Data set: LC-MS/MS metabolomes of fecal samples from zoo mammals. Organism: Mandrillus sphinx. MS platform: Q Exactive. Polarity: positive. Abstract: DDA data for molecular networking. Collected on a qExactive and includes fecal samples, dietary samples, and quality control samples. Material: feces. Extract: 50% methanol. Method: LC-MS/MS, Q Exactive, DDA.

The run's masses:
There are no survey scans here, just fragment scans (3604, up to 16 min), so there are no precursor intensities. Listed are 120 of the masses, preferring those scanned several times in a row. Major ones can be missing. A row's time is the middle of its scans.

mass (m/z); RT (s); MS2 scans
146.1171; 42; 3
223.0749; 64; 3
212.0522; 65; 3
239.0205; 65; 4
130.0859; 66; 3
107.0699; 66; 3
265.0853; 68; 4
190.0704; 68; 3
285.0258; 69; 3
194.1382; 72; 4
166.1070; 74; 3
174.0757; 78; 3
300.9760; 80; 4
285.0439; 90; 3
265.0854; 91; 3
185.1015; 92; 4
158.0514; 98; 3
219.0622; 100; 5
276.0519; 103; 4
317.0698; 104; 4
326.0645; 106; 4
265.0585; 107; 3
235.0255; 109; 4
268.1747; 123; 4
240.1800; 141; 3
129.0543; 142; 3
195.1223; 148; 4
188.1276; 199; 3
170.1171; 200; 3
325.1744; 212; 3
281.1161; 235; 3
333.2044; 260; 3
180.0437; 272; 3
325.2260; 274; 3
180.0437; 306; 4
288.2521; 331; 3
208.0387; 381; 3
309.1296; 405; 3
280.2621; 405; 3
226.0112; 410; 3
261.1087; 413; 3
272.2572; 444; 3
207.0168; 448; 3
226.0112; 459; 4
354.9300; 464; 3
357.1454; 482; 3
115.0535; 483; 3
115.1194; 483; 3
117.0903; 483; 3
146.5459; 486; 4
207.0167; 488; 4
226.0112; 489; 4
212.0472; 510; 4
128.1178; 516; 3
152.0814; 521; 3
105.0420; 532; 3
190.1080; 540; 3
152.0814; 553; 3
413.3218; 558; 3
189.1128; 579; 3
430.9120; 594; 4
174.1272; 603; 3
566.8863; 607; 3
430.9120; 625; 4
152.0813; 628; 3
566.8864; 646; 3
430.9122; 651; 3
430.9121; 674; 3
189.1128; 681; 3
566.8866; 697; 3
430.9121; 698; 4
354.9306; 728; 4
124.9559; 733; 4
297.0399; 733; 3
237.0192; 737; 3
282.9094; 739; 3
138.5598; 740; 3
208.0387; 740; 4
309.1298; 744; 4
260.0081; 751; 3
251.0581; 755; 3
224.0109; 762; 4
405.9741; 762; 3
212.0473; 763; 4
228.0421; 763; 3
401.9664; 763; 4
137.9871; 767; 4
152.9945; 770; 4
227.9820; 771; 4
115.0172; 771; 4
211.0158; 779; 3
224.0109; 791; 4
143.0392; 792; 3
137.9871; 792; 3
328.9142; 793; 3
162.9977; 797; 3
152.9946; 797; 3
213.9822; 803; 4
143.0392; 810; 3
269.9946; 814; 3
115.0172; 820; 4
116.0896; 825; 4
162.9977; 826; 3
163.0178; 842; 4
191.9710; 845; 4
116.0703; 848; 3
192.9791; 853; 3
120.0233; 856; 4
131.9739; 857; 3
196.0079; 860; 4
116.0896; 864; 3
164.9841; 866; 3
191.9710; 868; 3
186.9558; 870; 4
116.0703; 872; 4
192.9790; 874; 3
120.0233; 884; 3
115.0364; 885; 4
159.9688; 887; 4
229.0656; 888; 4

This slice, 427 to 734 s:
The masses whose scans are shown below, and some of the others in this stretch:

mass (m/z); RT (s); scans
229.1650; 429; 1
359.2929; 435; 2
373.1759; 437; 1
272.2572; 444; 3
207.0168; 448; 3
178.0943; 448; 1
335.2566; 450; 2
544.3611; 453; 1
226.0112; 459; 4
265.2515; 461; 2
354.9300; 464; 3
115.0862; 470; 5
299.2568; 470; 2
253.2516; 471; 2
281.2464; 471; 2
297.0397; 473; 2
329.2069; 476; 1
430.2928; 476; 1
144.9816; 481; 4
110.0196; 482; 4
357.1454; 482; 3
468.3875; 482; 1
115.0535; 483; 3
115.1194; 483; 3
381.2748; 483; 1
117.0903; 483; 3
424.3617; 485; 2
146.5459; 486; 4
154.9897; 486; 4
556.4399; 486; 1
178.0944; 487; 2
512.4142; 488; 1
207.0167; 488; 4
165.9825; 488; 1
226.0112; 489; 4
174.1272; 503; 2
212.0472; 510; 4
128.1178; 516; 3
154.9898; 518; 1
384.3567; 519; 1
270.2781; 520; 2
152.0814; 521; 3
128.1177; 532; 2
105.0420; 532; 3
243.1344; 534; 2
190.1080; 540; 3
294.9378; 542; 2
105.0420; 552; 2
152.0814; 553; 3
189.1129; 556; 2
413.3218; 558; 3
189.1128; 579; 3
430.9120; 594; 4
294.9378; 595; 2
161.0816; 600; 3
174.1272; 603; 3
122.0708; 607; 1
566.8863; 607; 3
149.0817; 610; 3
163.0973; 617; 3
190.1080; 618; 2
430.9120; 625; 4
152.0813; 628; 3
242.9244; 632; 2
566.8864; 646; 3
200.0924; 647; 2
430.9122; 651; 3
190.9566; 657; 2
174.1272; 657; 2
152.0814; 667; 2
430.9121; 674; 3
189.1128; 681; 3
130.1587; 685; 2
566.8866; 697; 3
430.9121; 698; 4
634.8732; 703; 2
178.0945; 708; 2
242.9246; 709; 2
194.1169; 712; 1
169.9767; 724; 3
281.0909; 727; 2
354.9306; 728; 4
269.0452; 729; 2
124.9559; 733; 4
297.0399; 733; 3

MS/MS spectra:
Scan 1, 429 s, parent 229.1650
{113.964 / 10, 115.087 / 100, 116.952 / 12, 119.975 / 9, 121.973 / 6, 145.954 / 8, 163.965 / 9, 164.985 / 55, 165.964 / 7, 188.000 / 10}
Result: Composition C10H21N4O2+; not identified further. Estimated probability 0.99.
Assigned peaks:
  115.087 = C5H11N2O+

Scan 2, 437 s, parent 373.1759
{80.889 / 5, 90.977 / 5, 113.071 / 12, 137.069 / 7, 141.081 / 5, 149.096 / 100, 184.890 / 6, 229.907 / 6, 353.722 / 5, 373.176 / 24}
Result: Tentative composition C20H30KO4+. Another ion of the same compound would help confirm this. Estimated probability 0.84.
Assigned peaks:
  149.096 = C10H13O+
  373.176 = C20H30KO4+ (precursor)

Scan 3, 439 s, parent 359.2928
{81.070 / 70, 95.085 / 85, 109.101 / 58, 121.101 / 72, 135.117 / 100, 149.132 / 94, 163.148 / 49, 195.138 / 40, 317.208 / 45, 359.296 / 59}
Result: Putatively Lithocholic acid (C24H40O3, [M+H-H2O]+): CC(CCC(=O)O)C1CCC2C3CCC4CC(O)CCC4(C)C3CCC12C Isomers are not excluded. (Steroids and steroid derivatives).
Assigned peaks:
  81.070 = C6H9+
  95.085 = C7H11+
  109.101 = C8H13+
  121.101 = C9H13+
  135.117 = C10H15+
  149.132 = C11H17+
  163.148 = C12H19+
  195.138 = C12H19O2+
  359.296 = C24H39O2+ (precursor)

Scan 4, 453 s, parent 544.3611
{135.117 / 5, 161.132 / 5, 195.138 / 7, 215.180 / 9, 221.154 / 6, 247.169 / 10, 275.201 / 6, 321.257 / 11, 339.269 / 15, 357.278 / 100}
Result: Tentative composition C32H50NO6+. Estimated probability 0.80. Class: Steroids and steroid derivatives.
Assigned peaks:
  135.117 = C10H15+
  161.132 = C12H17+
  195.138 = C12H19O2+
  215.180 = C16H23+
  221.154 = C14H21O2+
  247.169 = C16H23O2+
  275.201 = C18H27O2+
  321.257 = C24H33+
  339.269 = C24H35O+
  357.278 = C24H37O2+

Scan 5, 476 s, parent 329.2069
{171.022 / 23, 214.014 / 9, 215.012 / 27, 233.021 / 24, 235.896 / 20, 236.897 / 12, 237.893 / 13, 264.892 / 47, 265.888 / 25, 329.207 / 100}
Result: Composition C19H30NaO3+; not identified further. Another ion of the same compound would help confirm this. Much of the strong signal is not assigned to this ion.

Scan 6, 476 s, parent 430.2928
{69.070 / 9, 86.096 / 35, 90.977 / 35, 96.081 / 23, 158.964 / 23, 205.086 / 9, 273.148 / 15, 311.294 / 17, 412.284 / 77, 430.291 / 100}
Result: Mass differences fit H2O to 412.284. Small ions: 96.081 C6H10N+, 86.096 C5H12N+, 69.070 C5H9+. Possible markers: 86.096 (leucine or isoleucine immonium). No formula scored well. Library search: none.

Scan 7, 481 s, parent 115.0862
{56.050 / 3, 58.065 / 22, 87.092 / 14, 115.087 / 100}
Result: C5H11N2O+; most likely C5H10N2O as [M+H]+. No structure assigned. Estimated probability 0.90.
Assigned peaks:
  56.050 = C3H6N+
  58.065 = C3H8N+
  87.092 = C4H11N2+
  115.087 = C5H11N2O+ (precursor)
Candidates for C5H10N2O [M+H]+, with the chance of each:
  0.34 1,3-Dimethyl-2-imidazolidinone, CN1CCN(C)C1=O
  0.07 1-methylpiperazin-2-one, CN1CCNCC1=O
  0.59 none of these

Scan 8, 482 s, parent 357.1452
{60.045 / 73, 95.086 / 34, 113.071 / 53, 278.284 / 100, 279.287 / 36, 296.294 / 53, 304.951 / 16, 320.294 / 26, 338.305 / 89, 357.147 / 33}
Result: Small ions: 113.071 C5H9N2O+, 95.086 C7H11+, 60.045 C2H6NO+. No formula scored well. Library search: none.

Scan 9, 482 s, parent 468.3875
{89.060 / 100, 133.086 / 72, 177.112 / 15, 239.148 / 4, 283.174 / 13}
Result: C24H54NO7+; most likely C24H50O7 as [M+NH4]+. No structure assigned. Estimated probability 0.89. Class: Organooxygen compounds.
Assigned peaks:
  239.148 = C10H23O6+
Candidates for C24H50O7 [M+NH4]+, with the chance of each:
  0.15 Hexaethylene glycol monododecyl ether, CCCCCCCCCCCCOCCOCCOCCOCCOCCOCCO
  0.05 CCCCCCCCCCC(C)OCCOCCOCCOCCOCCOCCO (in silico)
  0.04 CCCCCCCC(CCCC)OCCOCCOCCOCCOCCOCCO
  0.76 none of these

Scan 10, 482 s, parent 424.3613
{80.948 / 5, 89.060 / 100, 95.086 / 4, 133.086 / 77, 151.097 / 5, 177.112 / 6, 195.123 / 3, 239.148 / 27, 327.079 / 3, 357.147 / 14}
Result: [M+NH4]+ of C22H46O6; probably Laureth-5, CCCCCCCCCCCCOCCOCCOCCOCCOCCO or a near isomer. Estimated probability 0.76. Class: Organooxygen compounds.
Assigned peaks:
  151.097 = C6H15O4+
  239.148 = C10H23O6+
Candidates for C22H46O6 [M+NH4]+, with the chance of each:
  0.48 Laureth-5, CCCCCCCCCCCCOCCOCCOCCOCCOCCO
  0.17 CCCCCCCCCCC(C)OCCOCCOCCOCCOCCO
  0.09 CCCCCCCCCC(CC)OCCOCCOCCOCCOCCO
  0.04 CCCCCCCC(CCCC)OCCOCCOCCOCCOCCO
  0.22 none of these

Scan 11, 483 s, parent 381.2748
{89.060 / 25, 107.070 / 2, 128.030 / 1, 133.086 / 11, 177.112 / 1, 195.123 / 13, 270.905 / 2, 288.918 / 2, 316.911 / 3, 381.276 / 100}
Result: Small ions: 133.086 C6H13O3+, 107.070 C4H11O3+, 89.060 C4H9O2+. Possible markers: 133.086 (polyethylene glycol unit), 89.060 (polyethylene glycol unit). Ranked ion formulas (unconfirmed): C19H42O5P+, score 0.53. The first would be C19H41O5P as [M+H]+. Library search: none.

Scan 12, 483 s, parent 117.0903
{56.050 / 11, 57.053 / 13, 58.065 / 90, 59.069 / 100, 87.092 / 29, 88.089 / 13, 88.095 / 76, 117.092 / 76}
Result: Tentative composition C6H13O2+. Possibly formed in the source.

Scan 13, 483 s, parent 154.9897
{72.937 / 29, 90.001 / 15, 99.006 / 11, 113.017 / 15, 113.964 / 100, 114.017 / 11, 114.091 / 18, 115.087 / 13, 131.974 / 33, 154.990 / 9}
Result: Likely iron adduct ion: FeC4H7N2O+. Estimated probability 0.91.

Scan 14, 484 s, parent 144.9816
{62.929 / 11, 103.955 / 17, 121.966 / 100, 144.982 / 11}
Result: Likely inorganic or metal-containing ion. Estimated probability 0.80.

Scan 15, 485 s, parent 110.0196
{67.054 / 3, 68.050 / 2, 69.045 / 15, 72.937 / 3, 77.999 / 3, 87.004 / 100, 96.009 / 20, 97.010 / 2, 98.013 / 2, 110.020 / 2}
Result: Likely inorganic or metal-containing ion. A better scan would help confirm this. Estimated probability 0.90.

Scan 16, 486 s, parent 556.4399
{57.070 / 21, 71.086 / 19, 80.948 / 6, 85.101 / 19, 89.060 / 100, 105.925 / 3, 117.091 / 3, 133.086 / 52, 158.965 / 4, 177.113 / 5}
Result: [M+NH4]+ of C28H58O9; probably Octaethylene glycol monododecyl ether, CCCCCCCCCCCCOCCOCCOCCOCCOCCOCCOCCOCCO or a near isomer. Estimated probability 0.74. Class: Organooxygen compounds.
Assigned peaks:
  57.070 = C4H9+
  71.086 = C5H11+
  85.101 = C6H13+
  89.060 = C4H9O2+
  133.086 = C6H13O3+

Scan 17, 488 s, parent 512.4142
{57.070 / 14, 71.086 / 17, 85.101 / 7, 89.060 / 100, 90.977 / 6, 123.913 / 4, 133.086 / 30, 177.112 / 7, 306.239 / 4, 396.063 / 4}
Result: Tentatively Dodecylheptaglycol, CCCCCCCCCCCCOCCOCCOCCOCCOCCOCCOCCO or a related isomer (C26H54O8, [M+NH4]+). Estimated probability 0.51. Class: Organooxygen compounds.
Assigned peaks:
  57.070 = C4H9+
  71.086 = C5H11+
  85.101 = C6H13+
  89.060 = C4H9O2+
  133.086 = C6H13O3+
  177.112 = C8H17O4+

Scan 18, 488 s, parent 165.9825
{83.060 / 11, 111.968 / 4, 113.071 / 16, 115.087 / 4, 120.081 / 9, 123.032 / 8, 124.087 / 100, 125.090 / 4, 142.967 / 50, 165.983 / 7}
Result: Likely inorganic or metal-containing ion. A better scan would help confirm this. Estimated probability 0.78.

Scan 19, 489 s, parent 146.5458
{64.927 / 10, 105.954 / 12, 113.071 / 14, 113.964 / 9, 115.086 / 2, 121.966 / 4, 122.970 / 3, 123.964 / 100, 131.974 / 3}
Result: Likely inorganic or metal-containing ion. Estimated probability 0.80.

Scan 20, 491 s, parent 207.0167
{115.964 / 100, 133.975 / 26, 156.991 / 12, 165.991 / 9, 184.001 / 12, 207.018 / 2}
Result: Likely inorganic or metal-containing ion. Estimated probability 0.80.

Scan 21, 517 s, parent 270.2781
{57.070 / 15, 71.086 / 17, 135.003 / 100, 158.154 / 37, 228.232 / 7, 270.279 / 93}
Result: C17H36NO+; most likely C17H35NO as [M+H]+. No structure assigned.

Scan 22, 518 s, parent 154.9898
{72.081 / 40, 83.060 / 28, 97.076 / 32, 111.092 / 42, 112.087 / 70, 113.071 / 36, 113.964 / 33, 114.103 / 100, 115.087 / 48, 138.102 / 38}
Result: Likely iron adduct ion: FeC4H7N2O+. A better scan would help confirm this. Estimated probability 0.90.

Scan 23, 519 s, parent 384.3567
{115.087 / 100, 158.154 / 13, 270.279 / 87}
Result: Ranked ion formulas (unconfirmed): C22H46N3O2+, score 0.82. The first would be C22H45N3O2 as [M+H]+. Assuming C22H46N3O2+: peaks explained: 270.279 C17H36NO+, 158.154 C9H20NO+, 115.087 C5H11N2O+. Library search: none.

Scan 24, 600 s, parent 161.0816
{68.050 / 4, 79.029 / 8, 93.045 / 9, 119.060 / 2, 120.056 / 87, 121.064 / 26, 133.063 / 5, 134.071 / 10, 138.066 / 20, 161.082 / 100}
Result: Composition C8H9N4+; not identified further. Estimated probability 1.00.
Assigned peaks:
  68.050 = C4H6N+
  79.029 = C4H3N2+
  93.045 = C5H5N2+
  120.056 = C6H6N3+
  121.064 = C6H7N3+•
  134.071 = C7H8N3+
  161.082 = C8H9N4+ (precursor)

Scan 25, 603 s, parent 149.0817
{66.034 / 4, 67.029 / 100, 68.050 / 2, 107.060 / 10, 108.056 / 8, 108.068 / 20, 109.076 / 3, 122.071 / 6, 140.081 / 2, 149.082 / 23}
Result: Composition C7H9N4+; not identified further. Estimated probability 1.00.
Assigned peaks:
  67.029 = C3H3N2+
  107.060 = C6H7N2+
  108.056 = C5H6N3+
  108.068 = C6H8N2+•
  122.071 = C6H8N3+
  149.082 = C7H9N4+ (precursor)

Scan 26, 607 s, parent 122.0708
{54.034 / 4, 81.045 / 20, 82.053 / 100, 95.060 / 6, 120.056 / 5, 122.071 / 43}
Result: Composition C6H8N3+; not identified further. Estimated probability 1.00.
Assigned peaks:
  54.034 = C3H4N+
  81.045 = C4H5N2+
  95.060 = C5H7N2+
  122.071 = C6H8N3+ (precursor)

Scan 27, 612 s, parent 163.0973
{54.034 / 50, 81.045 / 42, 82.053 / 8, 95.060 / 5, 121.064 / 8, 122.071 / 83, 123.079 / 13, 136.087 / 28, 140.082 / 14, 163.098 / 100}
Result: Composition C8H11N4+; not identified further. Estimated probability 1.00.
Assigned peaks:
  54.034 = C3H4N+
  81.045 = C4H5N2+
  95.060 = C5H7N2+
  122.071 = C6H8N3+
  123.079 = C6H9N3+•
  136.087 = C7H10N3+
  163.098 = C8H11N4+ (precursor)

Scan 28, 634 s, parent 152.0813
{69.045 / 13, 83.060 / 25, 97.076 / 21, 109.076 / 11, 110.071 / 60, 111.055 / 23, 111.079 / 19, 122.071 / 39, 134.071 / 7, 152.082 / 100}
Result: Composition C7H10N3O+; not identified further. Estimated probability 0.94.
Assigned peaks:
  69.045 = C3H5N2+
  83.060 = C4H7N2+
  97.076 = C5H9N2+
  109.076 = C6H9N2+
  110.071 = C5H8N3+
  111.055 = C5H7N2O+
  122.071 = C6H8N3+
  134.071 = C7H8N3+
  152.082 = C7H10N3O+ (precursor)

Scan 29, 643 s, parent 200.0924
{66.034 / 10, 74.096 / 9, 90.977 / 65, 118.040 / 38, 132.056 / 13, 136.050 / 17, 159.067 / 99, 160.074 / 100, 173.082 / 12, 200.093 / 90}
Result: Composition C10H10N5+; not identified further. Estimated probability 0.95.
Assigned peaks:
  66.034 = C4H4N+
  118.040 = C6H4N3+
  132.056 = C7H6N3+
  159.067 = C8H7N4+
  160.074 = C8H8N4+•
  173.082 = C9H9N4+
  200.093 = C10H10N5+ (precursor)

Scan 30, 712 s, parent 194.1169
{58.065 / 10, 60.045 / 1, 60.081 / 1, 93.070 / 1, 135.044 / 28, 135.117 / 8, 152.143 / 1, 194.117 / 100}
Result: Composition C11H16NO2+; not identified further. Estimated probability 1.00.
Assigned peaks:
  58.065 = C3H8N+
  60.045 = C2H6NO+
  135.044 = C8H7O2+
  135.117 = C10H15+
  194.117 = C11H16NO2+ (precursor)

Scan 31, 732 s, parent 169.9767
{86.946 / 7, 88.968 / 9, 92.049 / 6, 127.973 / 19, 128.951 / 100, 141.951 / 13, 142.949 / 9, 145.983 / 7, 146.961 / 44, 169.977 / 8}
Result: Likely inorganic or metal-containing ion. Estimated probability 0.80.

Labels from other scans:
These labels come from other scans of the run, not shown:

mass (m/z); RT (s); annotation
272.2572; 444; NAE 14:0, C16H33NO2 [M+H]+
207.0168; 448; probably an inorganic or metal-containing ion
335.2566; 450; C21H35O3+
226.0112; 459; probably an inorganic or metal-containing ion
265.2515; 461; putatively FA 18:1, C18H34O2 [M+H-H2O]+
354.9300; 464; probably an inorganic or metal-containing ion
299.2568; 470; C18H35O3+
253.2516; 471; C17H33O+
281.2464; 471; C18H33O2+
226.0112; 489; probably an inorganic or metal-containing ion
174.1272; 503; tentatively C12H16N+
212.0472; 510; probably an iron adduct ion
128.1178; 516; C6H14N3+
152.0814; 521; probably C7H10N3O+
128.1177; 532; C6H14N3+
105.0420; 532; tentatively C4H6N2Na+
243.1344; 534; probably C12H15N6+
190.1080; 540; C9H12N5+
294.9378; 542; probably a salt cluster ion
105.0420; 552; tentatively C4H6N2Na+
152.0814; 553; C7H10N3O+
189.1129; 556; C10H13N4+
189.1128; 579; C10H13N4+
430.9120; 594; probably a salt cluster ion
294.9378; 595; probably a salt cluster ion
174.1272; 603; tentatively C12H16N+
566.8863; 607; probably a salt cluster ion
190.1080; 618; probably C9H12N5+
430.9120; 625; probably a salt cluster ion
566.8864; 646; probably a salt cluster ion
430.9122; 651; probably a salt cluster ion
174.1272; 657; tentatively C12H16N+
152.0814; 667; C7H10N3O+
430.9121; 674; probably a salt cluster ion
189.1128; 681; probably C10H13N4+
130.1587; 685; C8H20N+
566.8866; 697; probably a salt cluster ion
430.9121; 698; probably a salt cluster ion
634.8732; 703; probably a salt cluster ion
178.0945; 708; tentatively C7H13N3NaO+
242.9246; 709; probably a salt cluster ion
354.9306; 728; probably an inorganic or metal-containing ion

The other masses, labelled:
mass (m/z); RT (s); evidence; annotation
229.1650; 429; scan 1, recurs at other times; C10H21N4O2+ (perhaps background, or a peak's tail)
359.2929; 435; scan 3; putatively Lithocholic acid, C24H40O3 [M+H-H2O]+
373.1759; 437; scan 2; tentatively C20H30KO4+
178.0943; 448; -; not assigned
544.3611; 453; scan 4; tentatively C32H50NO6+
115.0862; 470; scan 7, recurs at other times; probably C5H10N2O [M+H]+ (perhaps background, or a peak's tail)
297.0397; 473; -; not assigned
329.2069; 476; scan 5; probably C19H30NaO3+ (the spectrum may be mixed)
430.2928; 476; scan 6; not assigned
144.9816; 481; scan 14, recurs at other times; probably an inorganic or metal-containing ion (perhaps background, or a peak's tail)
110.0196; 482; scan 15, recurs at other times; probably an inorganic or metal-containing ion (perhaps background, or a peak's tail)
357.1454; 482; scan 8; not assigned
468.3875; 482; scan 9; probably C24H50O7 [M+NH4]+
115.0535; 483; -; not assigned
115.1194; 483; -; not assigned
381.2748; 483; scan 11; not assigned
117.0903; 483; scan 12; tentatively C6H13O2+
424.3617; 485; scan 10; likely Laureth-5 or an isomer, C22H46O6 [M+NH4]+, usually a lab contaminant
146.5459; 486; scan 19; probably an inorganic or metal-containing ion
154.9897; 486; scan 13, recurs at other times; probably an iron adduct ion (perhaps background, or a peak's tail)
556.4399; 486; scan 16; likely Octaethylene glycol monododecyl ether or an isomer, C28H58O9 [M+NH4]+, usually a lab contaminant
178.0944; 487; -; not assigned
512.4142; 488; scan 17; tentatively Dodecylheptaglycol or an isomer, C26H54O8 [M+NH4]+, usually a lab contaminant
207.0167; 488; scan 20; probably an inorganic or metal-containing ion
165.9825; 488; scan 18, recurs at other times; probably an inorganic or metal-containing ion (perhaps background, or a peak's tail)
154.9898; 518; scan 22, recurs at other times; probably an iron adduct ion (perhaps background, or a peak's tail)
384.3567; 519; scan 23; not assigned
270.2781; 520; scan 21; probably C17H35NO [M+H]+
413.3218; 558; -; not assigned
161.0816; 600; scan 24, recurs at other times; C8H9N4+ (perhaps background, or a peak's tail)
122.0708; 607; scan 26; C6H8N3+
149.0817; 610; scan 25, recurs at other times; C7H9N4+ (perhaps background, or a peak's tail)
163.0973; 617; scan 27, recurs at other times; C8H11N4+ (perhaps background, or a peak's tail)
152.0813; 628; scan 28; C7H10N3O+
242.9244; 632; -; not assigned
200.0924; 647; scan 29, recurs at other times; C10H10N5+ (perhaps background, or a peak's tail)
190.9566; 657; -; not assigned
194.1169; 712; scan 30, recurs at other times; C11H16NO2+ (perhaps background, or a peak's tail)
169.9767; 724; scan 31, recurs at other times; probably an inorganic or metal-containing ion (perhaps background, or a peak's tail)
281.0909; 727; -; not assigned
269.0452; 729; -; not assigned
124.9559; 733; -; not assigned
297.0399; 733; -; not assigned